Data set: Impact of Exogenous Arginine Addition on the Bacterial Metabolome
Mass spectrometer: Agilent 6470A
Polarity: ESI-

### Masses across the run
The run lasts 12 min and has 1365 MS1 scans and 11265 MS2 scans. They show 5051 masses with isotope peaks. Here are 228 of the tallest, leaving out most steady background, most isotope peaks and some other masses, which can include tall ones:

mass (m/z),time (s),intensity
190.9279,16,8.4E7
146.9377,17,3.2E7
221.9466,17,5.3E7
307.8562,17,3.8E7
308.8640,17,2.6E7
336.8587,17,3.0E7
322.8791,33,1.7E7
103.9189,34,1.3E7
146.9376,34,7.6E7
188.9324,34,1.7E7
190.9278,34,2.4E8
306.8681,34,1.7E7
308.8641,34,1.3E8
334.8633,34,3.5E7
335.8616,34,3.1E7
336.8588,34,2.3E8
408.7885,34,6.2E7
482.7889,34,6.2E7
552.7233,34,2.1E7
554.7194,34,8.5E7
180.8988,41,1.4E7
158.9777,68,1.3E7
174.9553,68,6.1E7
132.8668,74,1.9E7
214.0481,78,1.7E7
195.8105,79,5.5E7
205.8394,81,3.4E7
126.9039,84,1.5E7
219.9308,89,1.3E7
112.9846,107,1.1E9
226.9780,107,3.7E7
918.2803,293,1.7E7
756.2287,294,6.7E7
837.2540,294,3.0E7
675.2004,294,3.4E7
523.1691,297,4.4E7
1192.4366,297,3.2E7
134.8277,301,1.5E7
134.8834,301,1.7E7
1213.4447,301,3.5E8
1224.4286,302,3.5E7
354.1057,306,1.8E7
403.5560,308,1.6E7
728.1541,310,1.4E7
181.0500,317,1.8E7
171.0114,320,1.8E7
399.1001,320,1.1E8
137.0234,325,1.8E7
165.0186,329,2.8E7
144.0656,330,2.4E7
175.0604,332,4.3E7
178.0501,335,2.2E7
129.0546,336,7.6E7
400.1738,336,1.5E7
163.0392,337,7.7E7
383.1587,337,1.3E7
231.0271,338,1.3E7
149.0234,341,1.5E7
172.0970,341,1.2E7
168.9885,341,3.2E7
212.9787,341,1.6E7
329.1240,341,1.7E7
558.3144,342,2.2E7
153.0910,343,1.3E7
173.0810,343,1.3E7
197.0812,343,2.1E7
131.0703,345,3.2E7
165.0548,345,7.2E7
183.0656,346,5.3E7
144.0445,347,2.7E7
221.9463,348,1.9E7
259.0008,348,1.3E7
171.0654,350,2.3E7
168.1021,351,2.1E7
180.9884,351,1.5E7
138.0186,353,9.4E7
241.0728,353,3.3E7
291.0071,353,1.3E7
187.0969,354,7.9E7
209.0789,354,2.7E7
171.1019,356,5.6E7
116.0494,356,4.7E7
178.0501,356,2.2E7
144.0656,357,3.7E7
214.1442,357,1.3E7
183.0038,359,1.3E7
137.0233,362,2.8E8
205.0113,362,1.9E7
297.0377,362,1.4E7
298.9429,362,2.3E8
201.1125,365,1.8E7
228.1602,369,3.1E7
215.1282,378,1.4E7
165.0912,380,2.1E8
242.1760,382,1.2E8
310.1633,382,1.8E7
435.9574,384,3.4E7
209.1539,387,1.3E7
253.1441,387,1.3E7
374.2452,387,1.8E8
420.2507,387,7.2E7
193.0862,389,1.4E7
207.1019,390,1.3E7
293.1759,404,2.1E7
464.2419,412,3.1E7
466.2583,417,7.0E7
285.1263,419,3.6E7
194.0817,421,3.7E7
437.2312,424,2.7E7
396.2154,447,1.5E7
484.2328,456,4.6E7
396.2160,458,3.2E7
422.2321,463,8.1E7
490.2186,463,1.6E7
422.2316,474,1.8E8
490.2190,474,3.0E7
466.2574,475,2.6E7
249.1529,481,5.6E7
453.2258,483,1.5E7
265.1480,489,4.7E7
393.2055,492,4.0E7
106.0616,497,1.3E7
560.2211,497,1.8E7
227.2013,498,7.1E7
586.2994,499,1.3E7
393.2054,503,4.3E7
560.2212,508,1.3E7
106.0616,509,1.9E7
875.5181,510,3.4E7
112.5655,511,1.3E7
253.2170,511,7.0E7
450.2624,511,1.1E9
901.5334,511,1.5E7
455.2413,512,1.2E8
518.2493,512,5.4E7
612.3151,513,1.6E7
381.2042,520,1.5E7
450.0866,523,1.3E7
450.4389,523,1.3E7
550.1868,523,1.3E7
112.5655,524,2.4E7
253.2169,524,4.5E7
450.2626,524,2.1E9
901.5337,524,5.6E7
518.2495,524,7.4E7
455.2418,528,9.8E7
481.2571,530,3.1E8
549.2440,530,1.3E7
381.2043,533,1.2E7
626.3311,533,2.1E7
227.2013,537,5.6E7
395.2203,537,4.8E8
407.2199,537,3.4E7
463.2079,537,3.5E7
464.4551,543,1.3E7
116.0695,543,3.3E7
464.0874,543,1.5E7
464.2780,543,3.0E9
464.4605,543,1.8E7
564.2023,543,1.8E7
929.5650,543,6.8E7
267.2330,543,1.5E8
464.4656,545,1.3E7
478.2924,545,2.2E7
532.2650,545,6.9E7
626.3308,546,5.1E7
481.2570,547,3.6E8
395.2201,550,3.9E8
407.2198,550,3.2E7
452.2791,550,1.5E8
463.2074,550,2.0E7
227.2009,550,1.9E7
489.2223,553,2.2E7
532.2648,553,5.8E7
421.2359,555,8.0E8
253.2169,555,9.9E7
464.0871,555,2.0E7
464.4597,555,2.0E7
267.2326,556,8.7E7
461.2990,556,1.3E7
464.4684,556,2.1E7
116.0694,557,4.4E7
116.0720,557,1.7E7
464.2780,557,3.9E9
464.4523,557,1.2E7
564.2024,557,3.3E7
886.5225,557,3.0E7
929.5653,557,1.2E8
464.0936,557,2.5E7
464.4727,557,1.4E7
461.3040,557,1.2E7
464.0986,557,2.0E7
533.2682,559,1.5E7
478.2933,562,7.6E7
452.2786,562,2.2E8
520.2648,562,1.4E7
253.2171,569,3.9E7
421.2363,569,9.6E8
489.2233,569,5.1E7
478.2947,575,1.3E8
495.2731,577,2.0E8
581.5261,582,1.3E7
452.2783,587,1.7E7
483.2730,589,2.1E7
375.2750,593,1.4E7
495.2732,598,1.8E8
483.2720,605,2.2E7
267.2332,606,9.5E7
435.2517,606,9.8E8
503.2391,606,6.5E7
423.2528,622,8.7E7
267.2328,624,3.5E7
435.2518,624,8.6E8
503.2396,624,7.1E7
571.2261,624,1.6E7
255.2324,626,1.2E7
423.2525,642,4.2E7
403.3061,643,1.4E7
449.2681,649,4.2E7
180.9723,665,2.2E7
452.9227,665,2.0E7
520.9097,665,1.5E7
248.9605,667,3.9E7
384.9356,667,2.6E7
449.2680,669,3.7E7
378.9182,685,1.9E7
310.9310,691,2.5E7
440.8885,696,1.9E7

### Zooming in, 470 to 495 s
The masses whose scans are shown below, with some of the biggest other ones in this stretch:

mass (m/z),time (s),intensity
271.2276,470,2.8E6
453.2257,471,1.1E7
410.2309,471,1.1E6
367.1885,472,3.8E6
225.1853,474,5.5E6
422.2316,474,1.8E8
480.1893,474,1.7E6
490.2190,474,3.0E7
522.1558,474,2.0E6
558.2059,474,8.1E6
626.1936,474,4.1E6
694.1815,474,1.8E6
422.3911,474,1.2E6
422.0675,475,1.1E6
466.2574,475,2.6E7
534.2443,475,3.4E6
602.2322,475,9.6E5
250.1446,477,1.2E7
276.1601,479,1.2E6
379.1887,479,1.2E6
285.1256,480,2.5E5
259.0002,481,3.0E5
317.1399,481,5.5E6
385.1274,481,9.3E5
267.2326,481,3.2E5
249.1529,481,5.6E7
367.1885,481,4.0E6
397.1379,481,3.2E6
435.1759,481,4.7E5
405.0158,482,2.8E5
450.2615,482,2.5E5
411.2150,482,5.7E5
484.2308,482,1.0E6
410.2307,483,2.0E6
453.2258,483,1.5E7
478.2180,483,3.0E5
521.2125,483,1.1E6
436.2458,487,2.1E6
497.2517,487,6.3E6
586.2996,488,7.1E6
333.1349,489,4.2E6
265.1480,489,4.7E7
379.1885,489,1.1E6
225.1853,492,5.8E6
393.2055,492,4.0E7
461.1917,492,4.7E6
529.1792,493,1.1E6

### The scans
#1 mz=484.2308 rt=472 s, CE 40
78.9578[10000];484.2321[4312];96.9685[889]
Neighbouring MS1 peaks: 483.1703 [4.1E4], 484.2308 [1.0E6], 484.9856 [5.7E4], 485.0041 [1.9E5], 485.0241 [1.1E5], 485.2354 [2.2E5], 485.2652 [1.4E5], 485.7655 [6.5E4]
Best ion formula, uncertain: C20H39NO10P-.

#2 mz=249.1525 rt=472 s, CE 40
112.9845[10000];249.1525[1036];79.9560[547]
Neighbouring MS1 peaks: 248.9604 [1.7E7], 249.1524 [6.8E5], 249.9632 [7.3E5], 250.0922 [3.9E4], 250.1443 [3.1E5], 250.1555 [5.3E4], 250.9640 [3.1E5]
Ion formula C12H25O3S-; adduct and structure open. Some main peaks are unassigned, so the spectrum may be mixed. The spectrum may be mixed.

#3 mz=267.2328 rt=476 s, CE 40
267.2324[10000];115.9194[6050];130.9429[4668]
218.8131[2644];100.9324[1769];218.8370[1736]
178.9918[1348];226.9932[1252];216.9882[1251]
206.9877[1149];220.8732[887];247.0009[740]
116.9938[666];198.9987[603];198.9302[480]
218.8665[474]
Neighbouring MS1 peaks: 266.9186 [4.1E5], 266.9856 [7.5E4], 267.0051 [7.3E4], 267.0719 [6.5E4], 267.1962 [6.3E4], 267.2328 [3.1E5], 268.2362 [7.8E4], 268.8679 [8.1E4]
Ion formula C17H31O2-; adduct and structure open. Some main peaks are unassigned, so the spectrum may be mixed. The spectrum may be mixed.

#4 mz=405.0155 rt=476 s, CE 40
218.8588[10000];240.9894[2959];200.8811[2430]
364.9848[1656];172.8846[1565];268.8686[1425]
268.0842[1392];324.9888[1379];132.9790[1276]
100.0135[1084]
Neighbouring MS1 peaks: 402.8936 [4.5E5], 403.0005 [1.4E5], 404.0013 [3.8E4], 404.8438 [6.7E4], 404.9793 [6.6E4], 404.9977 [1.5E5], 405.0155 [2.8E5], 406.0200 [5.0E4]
Reads as inorganic or metal-containing ion. The spectrum may be mixed.

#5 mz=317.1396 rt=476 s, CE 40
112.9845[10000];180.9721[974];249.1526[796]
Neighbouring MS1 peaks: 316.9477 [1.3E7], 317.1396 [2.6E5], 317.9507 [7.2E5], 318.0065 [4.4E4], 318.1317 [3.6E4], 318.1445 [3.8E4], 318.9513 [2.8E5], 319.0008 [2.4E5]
Tentatively 1-dodecanesulfonic acid, CCCCCCCCCCCCS(=O)(=O)O or a related isomer (C12H26O3S, [M-H+HCOONa]-). Likely class: Organic sulfonic acids and derivatives. Another ion of the same compound would help confirm this. The spectrum may be mixed.

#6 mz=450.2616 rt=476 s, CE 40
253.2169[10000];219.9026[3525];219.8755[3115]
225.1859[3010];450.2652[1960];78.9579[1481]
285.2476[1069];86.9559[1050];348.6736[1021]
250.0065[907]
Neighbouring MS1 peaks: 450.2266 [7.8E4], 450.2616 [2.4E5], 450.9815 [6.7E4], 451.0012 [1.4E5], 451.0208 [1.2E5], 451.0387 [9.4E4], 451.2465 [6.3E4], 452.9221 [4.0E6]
A weak lead: LPE 16:1, C21H42NO7P, [M-H]-. The spectrum may be mixed.

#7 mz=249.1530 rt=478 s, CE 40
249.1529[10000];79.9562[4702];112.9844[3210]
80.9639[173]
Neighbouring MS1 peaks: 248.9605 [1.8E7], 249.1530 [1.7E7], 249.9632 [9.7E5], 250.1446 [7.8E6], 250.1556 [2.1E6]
Comes out with scan 5, and together they fit one molecule, C12H26O3S, as [M-H+HCOONa]- there and [M-H]- here. [M-H]- of C12H26O3S; probably 1-dodecanesulfonic acid, CCCCCCCCCCCCS(=O)(=O)O or a near isomer. Likely class: Organic sulfonic acids and derivatives. The spectrum may be mixed.

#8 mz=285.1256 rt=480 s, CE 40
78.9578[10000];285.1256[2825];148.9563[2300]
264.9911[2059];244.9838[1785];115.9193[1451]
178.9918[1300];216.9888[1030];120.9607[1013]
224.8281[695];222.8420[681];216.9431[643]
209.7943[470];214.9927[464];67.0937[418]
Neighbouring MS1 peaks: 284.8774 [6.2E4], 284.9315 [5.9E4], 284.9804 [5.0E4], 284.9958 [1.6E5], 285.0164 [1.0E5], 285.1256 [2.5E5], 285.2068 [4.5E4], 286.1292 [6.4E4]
Best ion formula, uncertain: C14H22O4P-. The spectrum may be mixed.

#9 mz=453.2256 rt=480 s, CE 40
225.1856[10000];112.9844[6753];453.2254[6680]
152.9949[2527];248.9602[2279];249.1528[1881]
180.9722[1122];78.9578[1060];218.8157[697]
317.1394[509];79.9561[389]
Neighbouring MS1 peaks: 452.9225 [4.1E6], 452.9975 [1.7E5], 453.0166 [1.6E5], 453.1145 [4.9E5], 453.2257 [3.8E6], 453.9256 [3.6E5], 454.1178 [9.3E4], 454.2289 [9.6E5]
Lipid LPG 14:1 (C20H39O9P, [M-H]-); chains and positions are not fixed.

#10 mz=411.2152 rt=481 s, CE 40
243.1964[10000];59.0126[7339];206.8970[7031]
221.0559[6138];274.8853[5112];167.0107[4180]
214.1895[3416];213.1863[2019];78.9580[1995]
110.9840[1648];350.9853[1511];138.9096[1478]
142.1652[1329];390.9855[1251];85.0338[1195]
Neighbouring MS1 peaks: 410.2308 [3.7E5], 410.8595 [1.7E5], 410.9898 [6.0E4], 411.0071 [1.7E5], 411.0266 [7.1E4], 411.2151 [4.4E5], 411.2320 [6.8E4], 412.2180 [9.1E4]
Best ion formula, uncertain: C18H36O8P-. Another ion of the same compound would help confirm this. The spectrum may be mixed.

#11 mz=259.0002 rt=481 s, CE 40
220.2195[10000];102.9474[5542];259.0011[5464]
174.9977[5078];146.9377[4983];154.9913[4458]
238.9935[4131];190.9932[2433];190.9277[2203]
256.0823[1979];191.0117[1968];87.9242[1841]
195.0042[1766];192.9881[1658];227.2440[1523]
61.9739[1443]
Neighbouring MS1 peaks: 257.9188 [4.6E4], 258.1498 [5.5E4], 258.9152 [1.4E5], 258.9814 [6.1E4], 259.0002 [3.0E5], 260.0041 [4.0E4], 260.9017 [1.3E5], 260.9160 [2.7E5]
Reads as copper adduct ion (CuC6H11N3O3Na-).

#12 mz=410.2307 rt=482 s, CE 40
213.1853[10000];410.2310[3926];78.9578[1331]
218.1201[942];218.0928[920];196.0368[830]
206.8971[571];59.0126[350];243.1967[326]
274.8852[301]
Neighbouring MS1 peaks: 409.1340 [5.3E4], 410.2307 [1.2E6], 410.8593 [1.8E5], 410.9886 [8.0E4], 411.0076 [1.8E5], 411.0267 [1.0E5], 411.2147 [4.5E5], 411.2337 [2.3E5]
Level 3: LPE 13:0 | C18H38NO7P | [M-H]-. The spectrum gives chain length, not branching or attachment site.

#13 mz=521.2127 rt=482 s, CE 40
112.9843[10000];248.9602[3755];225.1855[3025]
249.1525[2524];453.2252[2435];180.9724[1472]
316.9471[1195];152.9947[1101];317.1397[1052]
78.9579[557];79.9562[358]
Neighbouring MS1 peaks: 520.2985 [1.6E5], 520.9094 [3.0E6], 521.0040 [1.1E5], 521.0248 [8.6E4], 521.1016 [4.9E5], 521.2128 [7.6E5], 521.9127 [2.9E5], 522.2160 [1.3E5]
Comes out with scan 9, and together they fit one molecule, C20H39O9P, as [M-H]- there and [M-H+HCOONa]- here. Probably LPG 14:1, C20H39O9P, as [M-H+HCOONa]-. Another ion of the same compound would help confirm this. The spectrum may be mixed.

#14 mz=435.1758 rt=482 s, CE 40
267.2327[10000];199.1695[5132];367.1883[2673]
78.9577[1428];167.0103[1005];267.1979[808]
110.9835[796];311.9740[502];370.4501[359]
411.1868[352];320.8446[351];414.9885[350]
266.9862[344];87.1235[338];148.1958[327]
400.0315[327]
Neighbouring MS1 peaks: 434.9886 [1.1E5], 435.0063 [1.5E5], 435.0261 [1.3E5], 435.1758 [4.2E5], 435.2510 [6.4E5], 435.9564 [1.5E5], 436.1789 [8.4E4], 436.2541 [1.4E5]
Likely formula C16H33O7P ([M-H+HCOONa]-, ion C17H33NaO9P-). Likely class: Glycerophospholipids. Another ion of the same compound would help confirm this. The spectrum may be mixed.

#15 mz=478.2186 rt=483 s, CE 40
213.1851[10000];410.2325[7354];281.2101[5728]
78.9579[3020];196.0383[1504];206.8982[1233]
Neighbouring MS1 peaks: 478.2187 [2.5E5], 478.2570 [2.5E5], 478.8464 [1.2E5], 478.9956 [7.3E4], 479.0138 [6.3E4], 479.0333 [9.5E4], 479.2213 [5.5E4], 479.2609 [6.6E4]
Comes out with scan 12, and together they fit one molecule, C18H38NO7P, as [M-H]- there and [M-H+HCOONa]- here. So this ion is probably C19H38NNaO9P-.

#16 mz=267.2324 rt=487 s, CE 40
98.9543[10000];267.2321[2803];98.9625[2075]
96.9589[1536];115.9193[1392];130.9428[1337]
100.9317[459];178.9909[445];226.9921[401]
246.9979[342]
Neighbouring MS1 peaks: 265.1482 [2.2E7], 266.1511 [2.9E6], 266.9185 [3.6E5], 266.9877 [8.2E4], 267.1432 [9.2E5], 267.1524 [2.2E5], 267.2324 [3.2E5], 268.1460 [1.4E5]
Ion formula C17H31O2-; adduct and structure open. A better scan would help confirm this. The spectrum may be mixed.

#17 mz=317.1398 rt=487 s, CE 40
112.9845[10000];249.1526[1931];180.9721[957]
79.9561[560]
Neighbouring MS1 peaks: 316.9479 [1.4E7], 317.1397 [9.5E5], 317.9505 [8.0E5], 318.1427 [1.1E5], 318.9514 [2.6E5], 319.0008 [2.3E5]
Elutes with scan 7, and the two masses fit one molecule, C12H26O3S, as [M-H]- there and [M-H+HCOONa]- here. Tentatively 1-dodecanesulfonic acid, CCCCCCCCCCCCS(=O)(=O)O or a related isomer (C12H26O3S, [M-H+HCOONa]-). Likely class: Organic sulfonic acids and derivatives. Another ion of the same compound would help confirm this. The spectrum may be mixed.

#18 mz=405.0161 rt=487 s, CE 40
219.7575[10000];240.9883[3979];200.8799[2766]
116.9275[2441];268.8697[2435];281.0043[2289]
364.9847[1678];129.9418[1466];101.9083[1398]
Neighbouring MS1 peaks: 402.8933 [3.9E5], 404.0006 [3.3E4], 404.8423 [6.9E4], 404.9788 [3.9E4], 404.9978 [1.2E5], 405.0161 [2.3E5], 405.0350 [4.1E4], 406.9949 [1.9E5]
Reads as inorganic or metal-containing ion. The spectrum may be mixed.

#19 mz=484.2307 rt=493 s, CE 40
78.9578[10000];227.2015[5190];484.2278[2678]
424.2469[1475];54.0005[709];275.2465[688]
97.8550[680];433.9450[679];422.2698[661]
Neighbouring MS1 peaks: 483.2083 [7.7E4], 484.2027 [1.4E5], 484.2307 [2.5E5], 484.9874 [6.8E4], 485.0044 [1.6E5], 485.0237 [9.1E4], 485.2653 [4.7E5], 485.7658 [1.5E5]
Ranked ion formulas (unconfirmed): C20H39NO10P- 0.63. Top candidate: [M-H]- of C20H40NO10P. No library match.

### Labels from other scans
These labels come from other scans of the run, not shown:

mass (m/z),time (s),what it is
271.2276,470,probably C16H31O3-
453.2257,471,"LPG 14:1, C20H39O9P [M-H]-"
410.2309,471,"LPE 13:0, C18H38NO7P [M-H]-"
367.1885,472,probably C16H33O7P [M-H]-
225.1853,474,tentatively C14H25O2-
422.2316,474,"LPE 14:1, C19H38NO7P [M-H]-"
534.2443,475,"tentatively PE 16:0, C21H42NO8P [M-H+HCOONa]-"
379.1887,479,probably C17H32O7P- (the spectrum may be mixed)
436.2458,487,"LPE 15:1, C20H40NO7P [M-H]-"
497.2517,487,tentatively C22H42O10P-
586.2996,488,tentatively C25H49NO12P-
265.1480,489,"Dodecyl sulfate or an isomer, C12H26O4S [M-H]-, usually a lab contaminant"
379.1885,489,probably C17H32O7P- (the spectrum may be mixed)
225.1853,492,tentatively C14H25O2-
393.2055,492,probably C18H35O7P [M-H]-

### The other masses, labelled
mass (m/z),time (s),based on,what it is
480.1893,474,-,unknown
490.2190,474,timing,probably [M-H+HCOONa]- of the molecule that gives 422.2316 (LPE 14:1)
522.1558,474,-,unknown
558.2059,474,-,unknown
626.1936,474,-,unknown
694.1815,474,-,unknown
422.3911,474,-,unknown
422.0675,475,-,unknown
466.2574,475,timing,probably [M-H]- of the molecule that gives 534.2443 (tentatively PE 16:0)
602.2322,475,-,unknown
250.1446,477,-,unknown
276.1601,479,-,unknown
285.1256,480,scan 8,tentatively C14H22O4P- (the spectrum may be mixed)
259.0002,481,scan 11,probably a copper adduct ion
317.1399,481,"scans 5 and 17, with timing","probably [M-H+HCOONa]- of the molecule that gives 249.1529 (likely 1-dodecanesulfonic acid or an isomer), usually a lab contaminant"
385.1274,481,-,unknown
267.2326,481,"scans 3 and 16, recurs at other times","probably C17H31O2- (the spectrum may be mixed) (perhaps background, or a peak's tail)"
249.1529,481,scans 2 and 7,"likely 1-dodecanesulfonic acid or an isomer, C12H26O3S [M-H]- (the spectrum may be mixed), usually a lab contaminant"
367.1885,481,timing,probably [M-H]- of the molecule that gives 435.1759 (C16H33O7P)
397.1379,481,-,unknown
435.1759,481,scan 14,probably C16H33O7P [M-H+HCOONa]- (the spectrum may be mixed)
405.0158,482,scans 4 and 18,probably an inorganic or metal-containing ion
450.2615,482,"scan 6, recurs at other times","tentatively LPE 16:1, C21H42NO7P [M-H]- (the spectrum may be mixed) (perhaps background, or a peak's tail)"
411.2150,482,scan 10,tentatively C18H36O8P- (the spectrum may be mixed)
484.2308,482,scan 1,tentatively C20H39NO10P-
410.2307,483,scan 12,"LPE 13:0, C18H38NO7P [M-H]-"
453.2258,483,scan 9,"LPG 14:1, C20H39O9P [M-H]-"
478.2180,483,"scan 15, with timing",probably [M-H+HCOONa]- of the molecule that gives 410.2307 (LPE 13:0)
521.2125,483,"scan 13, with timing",probably [M-H+HCOONa]- of the molecule that gives 453.2258 (LPG 14:1)
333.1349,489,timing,"probably [M-H+HCOONa]- of the molecule that gives 265.1480 (Dodecyl sulfate or an isomer), usually a lab contaminant"
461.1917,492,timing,probably [M-H+HCOONa]- of the molecule that gives 393.2055 (C18H35O7P)
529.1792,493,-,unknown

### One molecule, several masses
- At 474 s, 2 masses probably come from one molecule, LPE 14:1 (C19H38NO7P): 422.2316 [M-H]- and 490.2190 [M-H+HCOONa]-.
- At 475 s, 2 masses probably come from one molecule, tentatively PE 16:0 (C21H42NO8P): 534.2443 [M-H+HCOONa]- and 466.2574 [M-H]-.
- At 481 s, 2 masses probably come from one molecule, likely 1-dodecanesulfonic acid or an isomer (C12H26O3S), usually a lab contaminant: 249.1529 [M-H]- and 317.1399 [M-H+HCOONa]-.
- At 481 s, 2 masses probably come from one molecule, C16H33O7P: 435.1759 [M-H+HCOONa]- and 367.1885 [M-H]-.
- At 483 s, 2 masses probably come from one molecule, LPG 14:1 (C20H39O9P): 453.2258 [M-H]- and 521.2125 [M-H+HCOONa]-.
- At 483 s, 2 masses probably come from one molecule, LPE 13:0 (C18H38NO7P): 410.2307 [M-H]- and 478.2180 [M-H+HCOONa]-.
- At 489 s, 2 masses probably come from one molecule, Dodecyl sulfate or an isomer (C12H26O4S), usually a lab contaminant: 265.1480 [M-H]- and 333.1349 [M-H+HCOONa]-.
- At 492 s, 2 masses probably come from one molecule, C18H35O7P: 393.2055 [M-H]- and 461.1917 [M-H+HCOONa]-.